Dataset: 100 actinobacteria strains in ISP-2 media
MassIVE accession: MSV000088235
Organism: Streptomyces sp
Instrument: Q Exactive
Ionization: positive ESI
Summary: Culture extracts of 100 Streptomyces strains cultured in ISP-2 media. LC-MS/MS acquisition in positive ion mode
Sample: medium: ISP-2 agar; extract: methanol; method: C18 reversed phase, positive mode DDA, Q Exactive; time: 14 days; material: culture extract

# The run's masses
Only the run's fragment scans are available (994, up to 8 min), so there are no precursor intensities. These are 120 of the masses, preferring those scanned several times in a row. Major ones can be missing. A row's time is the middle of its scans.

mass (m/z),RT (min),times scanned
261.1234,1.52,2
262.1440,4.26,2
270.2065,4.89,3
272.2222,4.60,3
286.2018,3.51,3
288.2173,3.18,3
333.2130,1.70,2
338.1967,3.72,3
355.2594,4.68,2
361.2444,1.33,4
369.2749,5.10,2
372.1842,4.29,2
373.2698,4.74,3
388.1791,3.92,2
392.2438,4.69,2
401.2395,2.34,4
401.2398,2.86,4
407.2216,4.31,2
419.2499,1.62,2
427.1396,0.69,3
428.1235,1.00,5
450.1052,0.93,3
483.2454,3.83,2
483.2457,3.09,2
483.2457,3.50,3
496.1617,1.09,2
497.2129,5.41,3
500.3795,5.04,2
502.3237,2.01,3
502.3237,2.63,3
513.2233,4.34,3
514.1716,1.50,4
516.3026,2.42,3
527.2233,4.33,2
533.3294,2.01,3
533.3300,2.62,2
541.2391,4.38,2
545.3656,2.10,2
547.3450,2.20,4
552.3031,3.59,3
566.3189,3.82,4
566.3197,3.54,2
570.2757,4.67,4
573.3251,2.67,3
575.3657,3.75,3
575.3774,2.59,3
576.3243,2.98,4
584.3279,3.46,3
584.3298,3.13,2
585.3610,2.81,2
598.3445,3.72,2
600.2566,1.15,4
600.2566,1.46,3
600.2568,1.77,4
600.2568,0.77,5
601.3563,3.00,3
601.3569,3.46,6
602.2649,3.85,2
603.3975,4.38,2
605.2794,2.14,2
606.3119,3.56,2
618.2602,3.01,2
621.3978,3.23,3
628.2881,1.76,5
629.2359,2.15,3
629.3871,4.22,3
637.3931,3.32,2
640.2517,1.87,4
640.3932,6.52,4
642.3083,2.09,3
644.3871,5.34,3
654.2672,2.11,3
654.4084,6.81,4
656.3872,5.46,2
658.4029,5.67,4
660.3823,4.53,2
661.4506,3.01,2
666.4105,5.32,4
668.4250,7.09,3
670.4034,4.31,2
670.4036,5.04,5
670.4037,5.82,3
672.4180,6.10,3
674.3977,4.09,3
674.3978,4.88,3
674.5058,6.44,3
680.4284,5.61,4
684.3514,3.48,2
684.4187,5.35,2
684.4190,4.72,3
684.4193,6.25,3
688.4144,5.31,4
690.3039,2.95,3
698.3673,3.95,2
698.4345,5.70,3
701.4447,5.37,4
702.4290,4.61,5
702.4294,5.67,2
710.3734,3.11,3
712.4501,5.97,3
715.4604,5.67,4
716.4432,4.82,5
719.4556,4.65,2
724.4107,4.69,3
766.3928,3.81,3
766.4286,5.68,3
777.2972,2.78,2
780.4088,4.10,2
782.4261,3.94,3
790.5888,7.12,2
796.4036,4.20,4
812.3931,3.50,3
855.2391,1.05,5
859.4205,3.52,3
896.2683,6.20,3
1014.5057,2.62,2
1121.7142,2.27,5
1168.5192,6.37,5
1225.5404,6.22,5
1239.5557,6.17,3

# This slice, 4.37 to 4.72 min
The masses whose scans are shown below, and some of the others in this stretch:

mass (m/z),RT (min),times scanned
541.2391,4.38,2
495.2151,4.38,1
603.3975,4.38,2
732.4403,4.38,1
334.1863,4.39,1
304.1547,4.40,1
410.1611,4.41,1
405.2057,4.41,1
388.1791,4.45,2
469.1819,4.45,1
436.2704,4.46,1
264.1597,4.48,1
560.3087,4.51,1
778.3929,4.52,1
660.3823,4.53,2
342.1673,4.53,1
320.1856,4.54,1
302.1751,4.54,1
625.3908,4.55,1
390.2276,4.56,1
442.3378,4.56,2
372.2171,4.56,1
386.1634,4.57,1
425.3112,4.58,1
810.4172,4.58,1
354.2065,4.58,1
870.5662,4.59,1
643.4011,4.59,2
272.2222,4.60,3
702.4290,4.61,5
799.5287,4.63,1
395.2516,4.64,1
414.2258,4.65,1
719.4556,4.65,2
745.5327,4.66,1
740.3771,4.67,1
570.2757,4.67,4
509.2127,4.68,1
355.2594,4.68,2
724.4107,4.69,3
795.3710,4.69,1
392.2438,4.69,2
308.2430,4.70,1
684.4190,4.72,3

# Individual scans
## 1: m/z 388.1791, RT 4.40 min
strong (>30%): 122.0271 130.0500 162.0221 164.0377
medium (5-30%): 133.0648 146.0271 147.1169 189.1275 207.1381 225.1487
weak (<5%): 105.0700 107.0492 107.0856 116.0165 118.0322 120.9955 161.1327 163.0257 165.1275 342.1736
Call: Ion formula C18H30NO6S+; adduct and structure open. Likely class: Carboxylic acids and derivatives.
Fragment ions:
122.0271: C3H8NO2S+
130.0500: C5H8NO3+
133.0648: C9H9O+
146.0271: C5H8NO2S+
147.1169: C11H15+
162.0221: C5H8NO3S+
164.0377: C5H10NO3S+
189.1275: C13H17O+
207.1381: C13H19O2+
225.1487: C13H21O3+

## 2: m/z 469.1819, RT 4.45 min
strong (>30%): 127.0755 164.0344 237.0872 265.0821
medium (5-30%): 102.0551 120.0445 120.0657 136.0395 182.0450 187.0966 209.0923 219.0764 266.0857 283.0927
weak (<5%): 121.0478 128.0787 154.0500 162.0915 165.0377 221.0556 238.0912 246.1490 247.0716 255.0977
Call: Ion formula C21H29N2O10+; adduct and structure open. Likely class: Carboxylic acids and derivatives.
Fragment ions:
102.0551: C4H8NO2+
120.0445: C7H6NO+
120.0657: C4H10NO3+
127.0755: C7H11O2+
136.0395: C7H6NO2+
154.0500: C7H8NO3+
164.0344: C8H6NO3+
182.0450: C8H8NO4+
187.0966: C9H15O4+
209.0923: C10H13N2O3+
219.0764: C11H11N2O3+
237.0872: C11H13N2O4+
246.1490: C15H20NO2+
265.0821: C12H13N2O5+
283.0927: C12H15N2O6+

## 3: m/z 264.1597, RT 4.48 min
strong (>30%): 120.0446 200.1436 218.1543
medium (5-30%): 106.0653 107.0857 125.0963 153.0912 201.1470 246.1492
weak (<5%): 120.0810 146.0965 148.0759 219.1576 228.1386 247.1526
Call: C15H22NO3+; most likely C15H21NO3 as [M+H]+. No structure assigned.
Fragment ions:
106.0653: C7H8N+
107.0857: C8H11+
120.0446: C7H6NO+
125.0963: C8H13O+
153.0912: C9H13O2+
200.1436: C14H18N+ (loss of CH2O2 + H2O)
218.1543: C14H20NO+ (loss of CH2O2)
228.1386: C15H18NO+ (loss of 2 H2O)
246.1492: C15H20NO2+ (loss of H2O)

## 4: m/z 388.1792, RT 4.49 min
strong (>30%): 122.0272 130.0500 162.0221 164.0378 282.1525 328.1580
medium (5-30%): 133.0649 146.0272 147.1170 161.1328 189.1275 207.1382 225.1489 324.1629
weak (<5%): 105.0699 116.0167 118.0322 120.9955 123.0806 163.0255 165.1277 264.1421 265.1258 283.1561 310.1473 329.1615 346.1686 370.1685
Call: Ion formula C18H30NO6S+; adduct and structure open. Likely class: Carboxylic acids and derivatives.
Fragment ions:
122.0272: C3H8NO2S+
130.0500: C5H8NO3+
133.0649: C9H9O+
146.0272: C5H8NO2S+
147.1170: C11H15+
161.1328: C12H17+
162.0221: C5H8NO3S+
164.0378: C5H10NO3S+
189.1275: C13H17O+
207.1382: C13H19O2+
225.1489: C13H21O3+
265.1258: C15H21O2S+
282.1525: C15H24NO2S+
310.1473: C16H24NO3S+ (loss of C2H6O3)
324.1629: C17H26NO3S+ (loss of CH2O2 + H2O)
328.1580: C16H26NO4S+ (loss of C2H4O2)
370.1685: C18H28NO5S+ (loss of H2O)

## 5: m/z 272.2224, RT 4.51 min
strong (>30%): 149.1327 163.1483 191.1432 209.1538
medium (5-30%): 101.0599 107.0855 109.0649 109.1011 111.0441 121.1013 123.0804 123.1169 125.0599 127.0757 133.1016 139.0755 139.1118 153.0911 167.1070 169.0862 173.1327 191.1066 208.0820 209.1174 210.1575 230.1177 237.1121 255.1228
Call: C15H30NO3+; most likely C15H26O3 as [M+NH4]+. No structure assigned.
Fragment ions:
101.0599: C5H9O2+
107.0855: C8H11+
109.0649: C7H9O+
109.1011: C8H13+
111.0441: C6H7O2+
121.1013: C9H13+
123.0804: C8H11O+
123.1169: C9H15+
125.0599: C7H9O2+
127.0757: C7H11O2+
133.1016: C10H13+
139.0755: C8H11O2+
139.1118: C9H15O+
149.1327: C11H17+
163.1483: C12H19+
173.1327: C13H17+
191.1432: C13H19O+
209.1538: C13H21O2+

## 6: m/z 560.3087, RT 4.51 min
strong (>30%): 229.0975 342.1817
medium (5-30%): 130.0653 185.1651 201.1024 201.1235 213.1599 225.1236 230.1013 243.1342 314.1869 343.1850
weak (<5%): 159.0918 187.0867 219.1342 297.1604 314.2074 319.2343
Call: C28H42N5O7+; most likely C28H41N5O7 as [M+H]+. No structure assigned. Likely class: Polypeptides.
Fragment ions:
130.0653: C9H8N+
185.1651: C10H21N2O+
201.1024: C12H13N2O+
213.1599: C11H21N2O2+
225.1236: C11H17N2O3+
229.0975: C13H13N2O2+
243.1342: C11H19N2O4+
314.1869: C18H24N3O2+
319.2343: C14H31N4O4+
342.1817: C19H24N3O3+

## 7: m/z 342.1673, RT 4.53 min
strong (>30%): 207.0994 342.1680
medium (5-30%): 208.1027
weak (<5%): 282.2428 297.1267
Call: Ion formula probably C18H25NNaO4+.
Ranked candidates for C18H25NO4 [M+Na]+:
CC(=CC(C)CC(C)C(O)CC(=O)c1ccc(N)cc1)C(=O)O 0.19
other 0.81
Fragment ions:
207.0994: C10H16NaO3+
342.1680: C18H25NNaO4+ precursor

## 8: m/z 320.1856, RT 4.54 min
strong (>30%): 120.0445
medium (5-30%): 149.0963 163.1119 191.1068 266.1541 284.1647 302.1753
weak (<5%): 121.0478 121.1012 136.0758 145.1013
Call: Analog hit: 9-(4-Aminophenyl)-3,7-dihydroxy-2,4,6-trimethyl-9-oxo-nonanoic acid | CC(CC(C)C(O)C(C)C(=O)O)C(O)CC(=O)c1ccc(N)cc1 | [M+H]+ | delta -18.0106 | -H2O. (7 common, 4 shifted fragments) That gives C18H26NO4+. The formula is firmer than the structure.
Fragment ions:
120.0445: C7H6NO+
121.1012: C9H13+
136.0758: C8H10NO+
145.1013: C11H13+
149.0963: C10H13O+
163.1119: C11H15O+
191.1068: C12H15O2+
266.1541: C18H20NO+ (loss of 3 H2O)
284.1647: C18H22NO2+ (loss of 2 H2O)
302.1753: C18H24NO3+ (loss of H2O)

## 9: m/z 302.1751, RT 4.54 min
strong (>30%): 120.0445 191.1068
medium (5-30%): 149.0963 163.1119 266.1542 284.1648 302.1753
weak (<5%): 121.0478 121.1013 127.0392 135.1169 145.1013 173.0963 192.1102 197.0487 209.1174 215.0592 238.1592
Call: C18H24NO3+; most likely C18H23NO3 as [M+H]+. No structure assigned.
Fragment ions:
120.0445: C7H6NO+
121.1013: C9H13+
145.1013: C11H13+
149.0963: C10H13O+
163.1119: C11H15O+
191.1068: C12H15O2+
266.1542: C18H20NO+ (loss of 2 H2O)
284.1648: C18H22NO2+ (loss of H2O)
302.1753: C18H24NO3+ precursor

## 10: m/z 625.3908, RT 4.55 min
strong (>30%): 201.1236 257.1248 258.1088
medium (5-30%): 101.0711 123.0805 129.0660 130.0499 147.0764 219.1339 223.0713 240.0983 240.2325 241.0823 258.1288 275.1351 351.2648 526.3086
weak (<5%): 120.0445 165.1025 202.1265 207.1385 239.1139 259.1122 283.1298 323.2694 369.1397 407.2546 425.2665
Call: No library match. Candidate ion formulas, none certain: C30H53N6O8+ 0.19. By mass alone: 147.0764 C5H11N2O3+, 130.0499 C5H8NO3+, 129.0660 C5H9N2O2+, 123.0805 C8H11O+, 101.0711 C4H9N2O+.

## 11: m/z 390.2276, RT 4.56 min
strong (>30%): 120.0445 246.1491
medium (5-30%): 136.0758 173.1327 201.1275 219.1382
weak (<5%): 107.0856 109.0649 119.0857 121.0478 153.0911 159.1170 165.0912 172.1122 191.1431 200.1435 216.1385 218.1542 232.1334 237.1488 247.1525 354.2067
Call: Ion formula C22H32NO5+; adduct and structure open.
Fragment ions:
120.0445: C7H6NO+
136.0758: C8H10NO+
173.1327: C13H17+
200.1435: C14H18N+
219.1382: C14H19O2+
246.1491: C15H20NO2+

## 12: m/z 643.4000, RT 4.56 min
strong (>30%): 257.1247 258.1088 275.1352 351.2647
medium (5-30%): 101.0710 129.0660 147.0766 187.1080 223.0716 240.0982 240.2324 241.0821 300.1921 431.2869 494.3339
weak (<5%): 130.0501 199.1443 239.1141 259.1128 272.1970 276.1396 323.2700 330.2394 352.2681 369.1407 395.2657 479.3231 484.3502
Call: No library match. No confident formula. By mass alone: 147.0766 C5H11N2O3+, 129.0660 C5H9N2O2+, 101.0710 C4H9N2O+.

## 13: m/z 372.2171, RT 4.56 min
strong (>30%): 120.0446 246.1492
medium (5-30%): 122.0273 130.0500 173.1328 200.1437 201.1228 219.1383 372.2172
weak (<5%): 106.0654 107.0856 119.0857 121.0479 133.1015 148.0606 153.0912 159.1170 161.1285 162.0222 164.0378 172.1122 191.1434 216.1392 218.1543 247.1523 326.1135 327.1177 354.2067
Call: Ion formula probably C22H30NO4+.
Fragment ions:
106.0654: C7H8N+
107.0856: C8H11+
120.0446: C7H6NO+
130.0500: C5H8NO3+
153.0912: C9H13O2+
173.1328: C13H17+
200.1437: C14H18N+
219.1383: C14H19O2+
246.1492: C15H20NO2+
354.2067: C22H28NO3+ (loss of H2O)
372.2172: C22H30NO4+ precursor

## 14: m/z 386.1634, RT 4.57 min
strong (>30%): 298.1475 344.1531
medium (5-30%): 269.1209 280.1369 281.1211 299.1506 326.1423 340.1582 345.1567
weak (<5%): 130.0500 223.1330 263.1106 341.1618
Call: C18H28NO6S+; most likely C18H27NO6S as [M+H]+. No structure assigned. Likely class: Carboxylic acids and derivatives.
Fragment ions:
269.1209: C14H21O3S+
280.1369: C15H22NO2S+
281.1211: C15H21O3S+
298.1475: C15H24NO3S+ (loss of C3H4O3)
326.1423: C16H24NO4S+ (loss of C2H4O2)
340.1582: C17H26NO4S+ (loss of CH2O2)
344.1531: C16H26NO5S+ (loss of C2H2O)

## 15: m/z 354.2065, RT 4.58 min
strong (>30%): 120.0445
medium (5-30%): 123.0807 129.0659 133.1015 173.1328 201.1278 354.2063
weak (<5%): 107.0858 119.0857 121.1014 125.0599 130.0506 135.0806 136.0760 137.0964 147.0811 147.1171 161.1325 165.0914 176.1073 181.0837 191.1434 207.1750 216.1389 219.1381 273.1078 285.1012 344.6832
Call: Ion formula C22H28NO3+; adduct and structure open.
Fragment ions:
120.0445: C7H6NO+
123.0807: C8H11O+
133.1015: C10H13+
137.0964: C9H13O+
173.1328: C13H17+
191.1434: C13H19O+
219.1381: C14H19O2+
354.2063: C22H28NO3+ precursor

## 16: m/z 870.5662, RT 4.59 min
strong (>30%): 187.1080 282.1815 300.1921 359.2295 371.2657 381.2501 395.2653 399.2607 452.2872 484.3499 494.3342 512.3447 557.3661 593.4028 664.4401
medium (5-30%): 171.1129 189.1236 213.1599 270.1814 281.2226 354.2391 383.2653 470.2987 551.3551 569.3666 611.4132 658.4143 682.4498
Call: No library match. No confident formula. By mass alone: 171.1129 C8H15N2O2+.

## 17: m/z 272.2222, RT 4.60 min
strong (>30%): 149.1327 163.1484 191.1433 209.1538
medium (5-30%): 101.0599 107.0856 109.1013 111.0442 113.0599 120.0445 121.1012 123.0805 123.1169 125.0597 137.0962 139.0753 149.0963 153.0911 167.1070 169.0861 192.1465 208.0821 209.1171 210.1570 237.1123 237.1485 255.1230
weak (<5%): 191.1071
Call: C15H30NO3+; most likely C15H26O3 as [M+NH4]+. No structure assigned.
Fragment ions:
101.0599: C5H9O2+
107.0856: C8H11+
109.1013: C8H13+
111.0442: C6H7O2+
113.0599: C6H9O2+
121.1012: C9H13+
123.0805: C8H11O+
123.1169: C9H15+
125.0597: C7H9O2+
137.0962: C9H13O+
139.0753: C8H11O2+
149.0963: C10H13O+
149.1327: C11H17+
163.1484: C12H19+
191.1433: C13H19O+
209.1538: C13H21O2+

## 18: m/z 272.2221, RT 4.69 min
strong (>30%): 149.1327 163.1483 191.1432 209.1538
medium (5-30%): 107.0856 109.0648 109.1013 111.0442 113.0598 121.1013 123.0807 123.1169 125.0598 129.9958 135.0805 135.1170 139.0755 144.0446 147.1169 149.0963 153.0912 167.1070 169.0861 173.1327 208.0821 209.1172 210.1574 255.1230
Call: Ion formula C15H30NO3+; adduct and structure open.
Fragment ions:
107.0856: C8H11+
109.0648: C7H9O+
109.1013: C8H13+
111.0442: C6H7O2+
113.0598: C6H9O2+
121.1013: C9H13+
123.0807: C8H11O+
123.1169: C9H15+
125.0598: C7H9O2+
135.0805: C9H11O+
135.1170: C10H15+
139.0755: C8H11O2+
147.1169: C11H15+
149.0963: C10H13O+
149.1327: C11H17+
163.1483: C12H19+
173.1327: C13H17+
191.1432: C13H19O+
209.1538: C13H21O2+

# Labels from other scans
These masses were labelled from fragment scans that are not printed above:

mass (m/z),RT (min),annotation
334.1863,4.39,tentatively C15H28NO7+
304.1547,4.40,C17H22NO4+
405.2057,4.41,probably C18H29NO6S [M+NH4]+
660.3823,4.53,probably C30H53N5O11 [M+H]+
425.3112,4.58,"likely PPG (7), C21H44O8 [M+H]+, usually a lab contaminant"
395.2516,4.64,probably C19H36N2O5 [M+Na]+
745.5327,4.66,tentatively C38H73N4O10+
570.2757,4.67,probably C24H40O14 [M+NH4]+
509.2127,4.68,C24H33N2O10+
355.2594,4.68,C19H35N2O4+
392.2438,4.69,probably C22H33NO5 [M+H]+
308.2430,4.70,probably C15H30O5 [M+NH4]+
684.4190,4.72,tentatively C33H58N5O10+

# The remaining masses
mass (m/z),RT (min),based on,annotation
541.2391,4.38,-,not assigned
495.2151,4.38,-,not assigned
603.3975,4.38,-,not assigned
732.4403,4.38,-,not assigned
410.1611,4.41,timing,probably [M+Na]+ of the molecule that gives 405.2057 (C18H29NO6S)
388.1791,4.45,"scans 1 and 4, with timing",probably [M+H]+ of the molecule that gives 405.2057 (C18H29NO6S)
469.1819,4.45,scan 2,C21H29N2O10+
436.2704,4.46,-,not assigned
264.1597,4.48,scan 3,probably C15H21NO3 [M+H]+
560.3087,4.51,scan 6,probably C28H41N5O7 [M+H]+
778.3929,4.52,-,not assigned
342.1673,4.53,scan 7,tentatively C18H25NNaO4+
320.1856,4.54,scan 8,C18H26NO4+
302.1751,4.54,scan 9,probably C18H23NO3 [M+H]+
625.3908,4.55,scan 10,not assigned
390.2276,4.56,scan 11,C22H32NO5+
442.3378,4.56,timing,"probably [M+NH4]+ of the molecule that gives 425.3112 (likely PPG (7)), usually a lab contaminant"
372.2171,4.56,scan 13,tentatively C22H30NO4+
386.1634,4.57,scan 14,probably C18H27NO6S [M+H]+
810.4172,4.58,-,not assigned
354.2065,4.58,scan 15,C22H28NO3+
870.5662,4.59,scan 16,not assigned
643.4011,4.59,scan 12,not assigned
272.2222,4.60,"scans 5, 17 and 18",probably C15H26O3 [M+NH4]+
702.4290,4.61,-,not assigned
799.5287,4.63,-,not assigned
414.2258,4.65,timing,probably [M+Na]+ of the molecule that gives 392.2438 (C22H33NO5)
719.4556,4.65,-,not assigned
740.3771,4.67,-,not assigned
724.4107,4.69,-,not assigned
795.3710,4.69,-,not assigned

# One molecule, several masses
- At 4.41 min, 3 masses probably come from one molecule, C18H29NO6S: 405.2057 [M+NH4]+, 388.1791 [M+H]+ and 410.1611 [M+Na]+.
- At 4.58 min, 2 masses probably come from one molecule, likely PPG (7) (C21H44O8), usually a lab contaminant: 425.3112 [M+H]+ and 442.3378 [M+NH4]+.
- At 4.69 min, 2 masses probably come from one molecule, C22H33NO5: 392.2438 [M+H]+ and 414.2258 [M+Na]+.